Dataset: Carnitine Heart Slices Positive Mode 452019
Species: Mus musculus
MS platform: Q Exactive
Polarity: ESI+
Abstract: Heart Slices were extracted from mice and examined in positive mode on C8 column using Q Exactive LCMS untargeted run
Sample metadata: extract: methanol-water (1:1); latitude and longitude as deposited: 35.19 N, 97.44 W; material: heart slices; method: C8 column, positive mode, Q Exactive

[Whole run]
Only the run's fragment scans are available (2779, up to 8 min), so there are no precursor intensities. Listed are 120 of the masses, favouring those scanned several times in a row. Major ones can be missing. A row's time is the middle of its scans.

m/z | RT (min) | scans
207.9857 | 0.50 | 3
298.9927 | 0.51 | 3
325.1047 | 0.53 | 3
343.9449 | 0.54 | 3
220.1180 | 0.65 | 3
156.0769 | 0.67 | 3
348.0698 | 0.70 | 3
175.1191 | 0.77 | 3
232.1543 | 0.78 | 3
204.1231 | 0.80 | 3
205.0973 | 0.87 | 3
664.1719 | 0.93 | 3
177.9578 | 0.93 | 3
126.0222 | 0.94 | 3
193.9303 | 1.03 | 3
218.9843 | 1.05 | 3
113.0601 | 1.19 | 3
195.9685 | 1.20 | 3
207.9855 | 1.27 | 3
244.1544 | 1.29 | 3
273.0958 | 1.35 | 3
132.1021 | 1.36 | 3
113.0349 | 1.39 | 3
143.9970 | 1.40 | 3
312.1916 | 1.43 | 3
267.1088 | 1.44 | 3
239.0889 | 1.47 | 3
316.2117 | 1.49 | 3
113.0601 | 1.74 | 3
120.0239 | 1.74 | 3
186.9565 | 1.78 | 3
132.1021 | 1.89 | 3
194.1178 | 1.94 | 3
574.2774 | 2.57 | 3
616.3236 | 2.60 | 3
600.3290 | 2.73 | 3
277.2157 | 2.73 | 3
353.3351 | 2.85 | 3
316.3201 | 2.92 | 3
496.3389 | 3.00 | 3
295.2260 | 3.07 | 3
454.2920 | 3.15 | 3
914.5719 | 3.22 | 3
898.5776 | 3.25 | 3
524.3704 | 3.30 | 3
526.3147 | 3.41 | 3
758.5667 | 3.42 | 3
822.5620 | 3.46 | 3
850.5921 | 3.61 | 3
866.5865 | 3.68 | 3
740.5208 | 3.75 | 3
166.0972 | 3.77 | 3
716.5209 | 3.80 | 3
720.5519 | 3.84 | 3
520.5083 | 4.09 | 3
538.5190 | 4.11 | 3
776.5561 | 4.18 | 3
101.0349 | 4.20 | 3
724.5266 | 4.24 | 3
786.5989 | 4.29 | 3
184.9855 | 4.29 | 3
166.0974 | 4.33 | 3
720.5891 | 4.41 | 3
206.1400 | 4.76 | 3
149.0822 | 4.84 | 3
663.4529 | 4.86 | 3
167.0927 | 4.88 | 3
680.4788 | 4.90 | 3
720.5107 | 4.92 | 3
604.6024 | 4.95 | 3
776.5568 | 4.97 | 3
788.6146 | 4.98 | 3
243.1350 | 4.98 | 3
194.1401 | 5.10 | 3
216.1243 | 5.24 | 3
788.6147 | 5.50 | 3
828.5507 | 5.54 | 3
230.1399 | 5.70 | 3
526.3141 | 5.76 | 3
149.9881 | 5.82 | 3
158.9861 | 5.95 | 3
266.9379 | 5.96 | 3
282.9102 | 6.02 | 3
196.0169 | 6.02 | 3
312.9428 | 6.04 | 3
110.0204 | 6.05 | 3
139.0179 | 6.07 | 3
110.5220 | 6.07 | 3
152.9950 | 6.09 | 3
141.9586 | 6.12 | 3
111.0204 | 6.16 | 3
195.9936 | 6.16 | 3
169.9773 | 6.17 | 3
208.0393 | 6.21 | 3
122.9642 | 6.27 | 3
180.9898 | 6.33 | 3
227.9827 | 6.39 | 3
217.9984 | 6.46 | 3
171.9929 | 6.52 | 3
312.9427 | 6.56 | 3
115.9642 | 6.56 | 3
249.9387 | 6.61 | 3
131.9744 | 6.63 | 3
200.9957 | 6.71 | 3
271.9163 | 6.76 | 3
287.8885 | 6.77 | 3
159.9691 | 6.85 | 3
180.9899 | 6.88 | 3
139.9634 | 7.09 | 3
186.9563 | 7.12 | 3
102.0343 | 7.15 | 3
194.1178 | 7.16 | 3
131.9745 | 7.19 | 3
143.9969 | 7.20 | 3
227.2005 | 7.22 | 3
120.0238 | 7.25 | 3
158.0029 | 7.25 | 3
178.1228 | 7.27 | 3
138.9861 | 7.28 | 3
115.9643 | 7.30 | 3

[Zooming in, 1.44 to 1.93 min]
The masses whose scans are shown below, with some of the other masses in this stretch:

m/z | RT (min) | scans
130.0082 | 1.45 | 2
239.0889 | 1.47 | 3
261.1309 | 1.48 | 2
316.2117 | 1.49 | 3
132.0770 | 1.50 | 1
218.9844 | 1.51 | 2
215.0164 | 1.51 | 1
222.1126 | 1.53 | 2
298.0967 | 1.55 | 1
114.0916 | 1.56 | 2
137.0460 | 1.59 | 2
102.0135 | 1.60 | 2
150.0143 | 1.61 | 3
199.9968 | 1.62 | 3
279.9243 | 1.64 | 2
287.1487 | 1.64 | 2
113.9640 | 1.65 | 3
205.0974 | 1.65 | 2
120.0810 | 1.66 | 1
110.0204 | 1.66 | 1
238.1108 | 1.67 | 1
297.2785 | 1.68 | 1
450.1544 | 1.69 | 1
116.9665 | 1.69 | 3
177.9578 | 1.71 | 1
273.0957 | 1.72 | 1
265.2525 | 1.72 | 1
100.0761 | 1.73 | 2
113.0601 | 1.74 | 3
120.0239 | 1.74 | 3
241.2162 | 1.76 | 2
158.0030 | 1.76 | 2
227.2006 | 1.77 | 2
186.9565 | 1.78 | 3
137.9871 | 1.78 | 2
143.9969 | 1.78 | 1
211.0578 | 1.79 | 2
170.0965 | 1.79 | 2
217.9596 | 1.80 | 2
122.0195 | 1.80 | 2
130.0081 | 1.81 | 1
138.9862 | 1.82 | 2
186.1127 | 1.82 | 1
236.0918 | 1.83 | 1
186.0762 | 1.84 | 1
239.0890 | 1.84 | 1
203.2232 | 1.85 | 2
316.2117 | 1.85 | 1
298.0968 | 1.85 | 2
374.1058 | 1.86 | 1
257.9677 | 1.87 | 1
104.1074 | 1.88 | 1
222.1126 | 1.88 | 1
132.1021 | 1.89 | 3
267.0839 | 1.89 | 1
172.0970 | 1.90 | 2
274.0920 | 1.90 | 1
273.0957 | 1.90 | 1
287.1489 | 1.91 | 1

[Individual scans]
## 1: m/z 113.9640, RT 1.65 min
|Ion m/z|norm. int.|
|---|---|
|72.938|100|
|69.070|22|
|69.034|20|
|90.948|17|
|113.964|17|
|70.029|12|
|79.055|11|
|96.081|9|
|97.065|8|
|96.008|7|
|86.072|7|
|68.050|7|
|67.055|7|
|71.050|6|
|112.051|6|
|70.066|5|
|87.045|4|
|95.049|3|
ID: Reads as iron adduct ion (FeC2H4NO+). A better scan would help confirm this.

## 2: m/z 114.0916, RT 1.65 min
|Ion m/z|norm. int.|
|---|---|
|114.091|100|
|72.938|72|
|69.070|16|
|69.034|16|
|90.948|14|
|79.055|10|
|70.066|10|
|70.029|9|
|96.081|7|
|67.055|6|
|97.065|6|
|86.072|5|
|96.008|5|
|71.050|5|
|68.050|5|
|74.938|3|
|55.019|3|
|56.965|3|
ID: Precursor loses H2O + NH3 to 79.055, CH3NO to 69.070, C2H7N to 69.034. Peaks explained: 79.055 C6H7+, 70.066 C4H8N+, 69.070 C5H9+, 69.034 C4H5O+. Ion C6H12NO+, likely [M+H]+ of C6H11NO; structure open.

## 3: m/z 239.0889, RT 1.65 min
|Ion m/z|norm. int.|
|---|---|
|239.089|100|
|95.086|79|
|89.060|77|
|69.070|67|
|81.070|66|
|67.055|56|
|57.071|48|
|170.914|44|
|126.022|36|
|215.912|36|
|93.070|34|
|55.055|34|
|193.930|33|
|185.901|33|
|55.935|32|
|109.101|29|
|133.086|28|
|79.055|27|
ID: Small ions: 95.086 C7H11+, 89.060 C4H9O2+, 81.070 C6H9+, 69.070 C5H9+, 67.055 C5H7+.

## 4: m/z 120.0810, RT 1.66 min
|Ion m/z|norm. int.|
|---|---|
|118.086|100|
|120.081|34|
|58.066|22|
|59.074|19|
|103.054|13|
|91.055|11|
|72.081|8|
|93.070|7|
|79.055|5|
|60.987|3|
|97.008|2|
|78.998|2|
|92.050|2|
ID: Precursor loses NH3 to 103.054. Peaks explained: 103.054 C8H7+, 93.070 C7H9+, 91.055 C7H7+, 79.055 C6H7+. Composition C8H10N+; not identified further.

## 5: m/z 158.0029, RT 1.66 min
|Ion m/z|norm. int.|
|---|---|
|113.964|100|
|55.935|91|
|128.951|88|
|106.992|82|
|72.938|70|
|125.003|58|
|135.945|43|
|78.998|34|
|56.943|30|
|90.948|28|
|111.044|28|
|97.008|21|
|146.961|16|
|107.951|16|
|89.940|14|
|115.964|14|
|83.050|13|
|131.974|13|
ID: Reads as inorganic or metal-containing ion.

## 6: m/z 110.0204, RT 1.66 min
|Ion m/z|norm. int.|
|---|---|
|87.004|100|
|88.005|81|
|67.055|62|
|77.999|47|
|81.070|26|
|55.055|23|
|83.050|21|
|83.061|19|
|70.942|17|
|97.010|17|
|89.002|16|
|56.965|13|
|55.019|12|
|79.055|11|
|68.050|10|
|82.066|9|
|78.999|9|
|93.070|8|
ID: Small ions: 55.019 C3H3O+.

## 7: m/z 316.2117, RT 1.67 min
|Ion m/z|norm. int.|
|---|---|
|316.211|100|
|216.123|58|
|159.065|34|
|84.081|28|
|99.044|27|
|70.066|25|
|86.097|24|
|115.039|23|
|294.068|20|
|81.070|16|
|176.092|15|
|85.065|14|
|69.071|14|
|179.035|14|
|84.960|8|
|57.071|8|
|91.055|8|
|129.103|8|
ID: Assigned ions: 216.123 C10H18NO4+, 159.065 C7H11O4+, 99.044 C5H7O2+, 86.097 C5H12N+, 84.081 C5H10N+, 70.066 C4H8N+. Ion C16H30NO5+, likely [M+H]+ of C16H29NO5; structure open.
Structure candidates for C16H29NO5 [M+H]+, most likely first: COC(=O)CCC(=O)OCCN1C(C)(C)CC(O)CC1(C)C, p=48%; C=C(CC(=O)OC)OOCCN1C(C)(C)CC(O)CC1(C)C, p=12%; something else, p=40%

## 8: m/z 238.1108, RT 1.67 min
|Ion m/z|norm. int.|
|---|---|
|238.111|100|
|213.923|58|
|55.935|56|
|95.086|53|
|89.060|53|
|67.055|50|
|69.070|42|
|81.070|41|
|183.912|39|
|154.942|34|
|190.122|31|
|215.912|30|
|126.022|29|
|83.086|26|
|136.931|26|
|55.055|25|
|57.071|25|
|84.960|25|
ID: Small ions: 95.086 C7H11+, 89.060 C4H9O2+, 81.070 C6H9+, 69.070 C5H9+, 67.055 C5H7+.

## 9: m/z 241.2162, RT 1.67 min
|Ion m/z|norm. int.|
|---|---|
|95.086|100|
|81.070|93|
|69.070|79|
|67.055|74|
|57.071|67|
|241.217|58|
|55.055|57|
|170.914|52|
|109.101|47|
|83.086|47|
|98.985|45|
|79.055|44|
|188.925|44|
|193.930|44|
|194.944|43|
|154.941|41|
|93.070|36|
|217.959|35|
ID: Small ions: 95.086 C7H11+, 81.070 C6H9+, 69.070 C5H9+, 67.055 C5H7+, 57.071 C4H9+.

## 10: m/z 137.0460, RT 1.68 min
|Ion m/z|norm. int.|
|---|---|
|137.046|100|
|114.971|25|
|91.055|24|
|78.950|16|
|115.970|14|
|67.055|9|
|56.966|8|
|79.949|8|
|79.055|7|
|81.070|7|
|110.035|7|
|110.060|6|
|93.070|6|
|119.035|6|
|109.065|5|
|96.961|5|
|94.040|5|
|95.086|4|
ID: Precursor loses H2O to 119.035, HCN to 110.035, HNCO to 94.040. Fragment formulas: 119.035 C5H3N4+, 110.035 C4H4N3O+. Best ion formula, uncertain: C5H5N4O+.

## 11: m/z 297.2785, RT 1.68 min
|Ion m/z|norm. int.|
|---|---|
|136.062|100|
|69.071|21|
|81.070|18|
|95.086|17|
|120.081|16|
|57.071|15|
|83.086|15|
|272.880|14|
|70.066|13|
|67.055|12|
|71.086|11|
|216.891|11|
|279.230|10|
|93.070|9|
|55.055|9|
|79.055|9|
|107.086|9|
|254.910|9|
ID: Small ions: 95.086 C7H11+, 83.086 C6H11+, 81.070 C6H9+, 69.071 C5H9+, 57.071 C4H9+.

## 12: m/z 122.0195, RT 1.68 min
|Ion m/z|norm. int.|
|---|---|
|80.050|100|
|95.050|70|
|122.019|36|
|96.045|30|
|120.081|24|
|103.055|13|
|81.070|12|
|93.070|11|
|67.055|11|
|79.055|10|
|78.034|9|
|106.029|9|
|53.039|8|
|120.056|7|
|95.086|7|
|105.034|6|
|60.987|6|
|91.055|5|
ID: No annotation.

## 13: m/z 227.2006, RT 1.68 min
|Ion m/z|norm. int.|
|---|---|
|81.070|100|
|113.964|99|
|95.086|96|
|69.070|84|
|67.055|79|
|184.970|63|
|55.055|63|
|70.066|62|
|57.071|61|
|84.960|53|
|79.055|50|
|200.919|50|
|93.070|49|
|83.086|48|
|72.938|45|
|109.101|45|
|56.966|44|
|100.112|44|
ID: Small ions: 95.086 C7H11+, 81.070 C6H9+, 69.070 C5H9+, 67.055 C5H7+, 55.055 C4H7+.

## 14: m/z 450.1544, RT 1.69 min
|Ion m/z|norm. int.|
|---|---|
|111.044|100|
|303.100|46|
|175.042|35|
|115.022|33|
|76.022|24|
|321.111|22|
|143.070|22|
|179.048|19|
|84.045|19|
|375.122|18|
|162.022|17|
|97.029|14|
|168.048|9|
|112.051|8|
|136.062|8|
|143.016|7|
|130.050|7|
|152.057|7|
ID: Small ions: 130.050 C5H8NO3+, 112.051 C4H6N3O+, 111.044 C6H7O2+, 97.029 C5H5O2+, 84.045 C4H6NO+.

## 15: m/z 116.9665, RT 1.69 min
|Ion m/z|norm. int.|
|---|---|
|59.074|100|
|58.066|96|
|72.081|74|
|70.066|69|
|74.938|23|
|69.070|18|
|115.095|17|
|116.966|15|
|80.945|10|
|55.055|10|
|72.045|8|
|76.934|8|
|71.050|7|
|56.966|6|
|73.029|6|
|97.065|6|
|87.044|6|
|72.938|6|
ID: Precursor loses 2 H2O to 80.945.

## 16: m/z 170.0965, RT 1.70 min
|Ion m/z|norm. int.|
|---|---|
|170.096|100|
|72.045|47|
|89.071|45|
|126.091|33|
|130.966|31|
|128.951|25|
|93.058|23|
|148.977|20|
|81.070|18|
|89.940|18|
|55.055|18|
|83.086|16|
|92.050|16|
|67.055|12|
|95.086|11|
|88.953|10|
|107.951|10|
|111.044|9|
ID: Precursor loses C6H6 to 92.050. Best ion formula, uncertain: C12H12N+. Much of the strong signal is not assigned to this ion.

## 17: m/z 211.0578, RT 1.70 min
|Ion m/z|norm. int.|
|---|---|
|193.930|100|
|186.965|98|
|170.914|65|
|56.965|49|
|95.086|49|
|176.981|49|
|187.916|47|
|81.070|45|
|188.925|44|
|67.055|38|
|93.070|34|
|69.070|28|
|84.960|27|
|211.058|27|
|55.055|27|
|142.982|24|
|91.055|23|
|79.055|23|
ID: Small ions: 81.070 C6H9+, 79.055 C6H7+, 69.070 C5H9+, 67.055 C5H7+, 55.055 C4H7+.

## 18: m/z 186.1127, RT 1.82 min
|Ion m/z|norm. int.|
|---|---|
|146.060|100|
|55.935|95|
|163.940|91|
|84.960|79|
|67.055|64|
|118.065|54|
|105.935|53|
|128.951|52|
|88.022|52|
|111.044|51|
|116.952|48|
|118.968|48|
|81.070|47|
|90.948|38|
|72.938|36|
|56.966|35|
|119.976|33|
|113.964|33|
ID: Best ion formula, uncertain: C9H16NO3+. A better scan would help confirm this. Much of the strong signal is not assigned to this ion.

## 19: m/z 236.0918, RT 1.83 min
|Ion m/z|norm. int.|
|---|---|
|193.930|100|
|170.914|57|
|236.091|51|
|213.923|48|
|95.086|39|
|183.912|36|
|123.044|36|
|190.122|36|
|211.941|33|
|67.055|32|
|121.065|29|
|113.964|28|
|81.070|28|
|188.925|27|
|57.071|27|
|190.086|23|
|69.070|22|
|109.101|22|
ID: Precursor loses CH2O2 to 190.086. Best ion formula, uncertain: C12H14NO4+. This spectrum alone may not be enough to confirm it.

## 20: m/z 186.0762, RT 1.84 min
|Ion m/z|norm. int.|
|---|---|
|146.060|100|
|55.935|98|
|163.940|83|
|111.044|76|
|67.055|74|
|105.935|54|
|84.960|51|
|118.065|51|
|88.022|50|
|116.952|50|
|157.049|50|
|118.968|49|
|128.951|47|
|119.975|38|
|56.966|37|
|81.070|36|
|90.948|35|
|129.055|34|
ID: Precursor loses C2H5NO2 to 111.044. Small ions: 118.065 C8H8N+, 111.044 C6H7O2+, 81.070 C6H9+, 67.055 C5H7+.

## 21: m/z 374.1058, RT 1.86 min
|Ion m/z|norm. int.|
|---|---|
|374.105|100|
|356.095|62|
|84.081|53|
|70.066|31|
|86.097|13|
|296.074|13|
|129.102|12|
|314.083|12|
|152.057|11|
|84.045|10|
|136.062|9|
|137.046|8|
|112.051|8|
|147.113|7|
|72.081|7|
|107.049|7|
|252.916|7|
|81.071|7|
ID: Small ions: 112.051 C4H6N3O+, 86.097 C5H12N+, 84.081 C5H10N+, 84.045 C4H6NO+, 70.066 C4H8N+.

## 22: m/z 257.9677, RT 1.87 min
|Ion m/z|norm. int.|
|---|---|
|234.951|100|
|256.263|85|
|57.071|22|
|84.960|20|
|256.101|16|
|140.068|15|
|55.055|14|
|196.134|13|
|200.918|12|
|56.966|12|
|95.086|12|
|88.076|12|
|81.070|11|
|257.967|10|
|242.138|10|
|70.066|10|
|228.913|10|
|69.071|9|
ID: Small ions: 57.071 C4H9+, 55.055 C4H7+.

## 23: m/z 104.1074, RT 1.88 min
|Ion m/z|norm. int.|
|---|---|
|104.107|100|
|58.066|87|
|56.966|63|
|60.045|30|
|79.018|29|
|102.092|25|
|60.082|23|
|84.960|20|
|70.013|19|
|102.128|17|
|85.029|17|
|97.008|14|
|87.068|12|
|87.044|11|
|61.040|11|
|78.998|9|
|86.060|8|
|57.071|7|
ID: Precursor loses C2H6O to 58.066. Peaks explained: 60.045 C2H6NO+, 58.066 C3H8N+. Best ion formula, uncertain: C5H14NO+.

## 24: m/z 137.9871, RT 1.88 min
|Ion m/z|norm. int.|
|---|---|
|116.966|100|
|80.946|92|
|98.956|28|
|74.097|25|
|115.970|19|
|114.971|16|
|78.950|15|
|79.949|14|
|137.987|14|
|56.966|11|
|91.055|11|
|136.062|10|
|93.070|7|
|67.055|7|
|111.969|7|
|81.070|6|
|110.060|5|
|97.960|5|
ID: Reads as inorganic or metal-containing ion. A better scan would help confirm this.

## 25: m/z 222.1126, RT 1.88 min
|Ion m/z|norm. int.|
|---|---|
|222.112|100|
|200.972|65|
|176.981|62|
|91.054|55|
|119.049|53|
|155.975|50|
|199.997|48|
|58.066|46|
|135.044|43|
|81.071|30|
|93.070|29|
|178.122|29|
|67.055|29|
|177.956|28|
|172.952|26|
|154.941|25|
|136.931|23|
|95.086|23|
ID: Precursor loses C5H7NO3 to 93.070. Composition C12H16NO3+; not identified further. A better scan would help confirm this.

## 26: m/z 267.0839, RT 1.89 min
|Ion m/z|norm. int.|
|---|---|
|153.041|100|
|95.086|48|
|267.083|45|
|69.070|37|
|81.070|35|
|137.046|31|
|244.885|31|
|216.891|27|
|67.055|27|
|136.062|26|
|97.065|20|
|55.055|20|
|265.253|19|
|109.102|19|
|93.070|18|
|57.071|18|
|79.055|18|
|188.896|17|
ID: [2M+Na]+ of C6H6N2O; best candidate, uncertain: Nicotinamide, NC(=O)c1cccnc1. Another ion of the same compound would help confirm this.

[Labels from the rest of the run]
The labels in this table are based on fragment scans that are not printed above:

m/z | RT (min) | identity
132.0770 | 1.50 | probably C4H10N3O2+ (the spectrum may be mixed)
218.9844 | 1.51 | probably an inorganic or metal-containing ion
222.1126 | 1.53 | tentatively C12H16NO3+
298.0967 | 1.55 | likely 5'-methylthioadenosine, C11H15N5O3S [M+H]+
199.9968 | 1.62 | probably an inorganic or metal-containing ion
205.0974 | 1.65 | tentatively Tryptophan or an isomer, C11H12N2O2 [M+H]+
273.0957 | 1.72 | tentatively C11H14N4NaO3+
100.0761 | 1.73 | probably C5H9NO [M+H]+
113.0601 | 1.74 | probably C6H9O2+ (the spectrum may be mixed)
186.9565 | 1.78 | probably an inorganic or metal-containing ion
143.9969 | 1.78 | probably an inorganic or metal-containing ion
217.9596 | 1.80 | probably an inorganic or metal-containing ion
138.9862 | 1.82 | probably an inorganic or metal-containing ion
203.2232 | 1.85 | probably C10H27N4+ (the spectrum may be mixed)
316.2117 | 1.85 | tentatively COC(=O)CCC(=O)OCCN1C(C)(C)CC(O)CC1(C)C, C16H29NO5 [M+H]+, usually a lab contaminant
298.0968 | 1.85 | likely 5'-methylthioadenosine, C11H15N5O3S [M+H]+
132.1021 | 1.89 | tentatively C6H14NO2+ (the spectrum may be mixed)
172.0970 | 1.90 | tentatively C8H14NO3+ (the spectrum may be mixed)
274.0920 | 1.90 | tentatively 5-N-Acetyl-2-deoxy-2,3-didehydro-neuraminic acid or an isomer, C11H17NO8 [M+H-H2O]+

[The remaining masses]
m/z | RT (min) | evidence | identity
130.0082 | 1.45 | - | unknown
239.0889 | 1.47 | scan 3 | unknown
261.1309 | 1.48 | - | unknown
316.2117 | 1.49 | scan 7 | probably C16H29NO5 [M+H]+
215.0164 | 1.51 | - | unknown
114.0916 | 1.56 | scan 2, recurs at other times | probably C6H11NO [M+H]+ (perhaps background, or a peak's tail)
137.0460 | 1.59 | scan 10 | tentatively C5H5N4O+
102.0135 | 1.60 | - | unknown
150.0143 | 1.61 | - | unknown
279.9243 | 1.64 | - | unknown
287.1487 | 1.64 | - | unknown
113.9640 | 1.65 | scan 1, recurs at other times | probably an iron adduct ion (perhaps background, or a peak's tail)
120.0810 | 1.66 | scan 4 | probably C8H10N+
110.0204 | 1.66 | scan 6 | unknown
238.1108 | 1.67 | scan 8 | unknown
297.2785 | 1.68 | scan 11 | unknown
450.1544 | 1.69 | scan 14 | unknown
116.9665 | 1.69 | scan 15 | unknown
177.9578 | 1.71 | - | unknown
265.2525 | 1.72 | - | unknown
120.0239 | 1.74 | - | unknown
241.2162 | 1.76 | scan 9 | unknown
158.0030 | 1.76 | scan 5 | probably an inorganic or metal-containing ion
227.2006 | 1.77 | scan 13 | unknown
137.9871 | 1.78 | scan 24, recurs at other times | probably an inorganic or metal-containing ion (perhaps background, or a peak's tail)
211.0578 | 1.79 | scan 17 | unknown
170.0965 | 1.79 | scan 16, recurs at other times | tentatively C12H12N+ (the spectrum may be mixed) (perhaps background, or a peak's tail)
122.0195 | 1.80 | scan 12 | unknown
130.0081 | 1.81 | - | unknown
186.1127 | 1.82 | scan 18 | tentatively C9H16NO3+ (the spectrum may be mixed)
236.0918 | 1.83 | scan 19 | tentatively C12H14NO4+
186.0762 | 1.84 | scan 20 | unknown
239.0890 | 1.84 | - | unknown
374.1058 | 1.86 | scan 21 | unknown
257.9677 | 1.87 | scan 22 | unknown
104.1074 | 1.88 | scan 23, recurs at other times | tentatively C5H14NO+ (perhaps background, or a peak's tail)
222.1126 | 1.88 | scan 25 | probably C12H16NO3+
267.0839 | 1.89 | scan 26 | tentatively Nicotinamide, C6H6N2O [2M+Na]+
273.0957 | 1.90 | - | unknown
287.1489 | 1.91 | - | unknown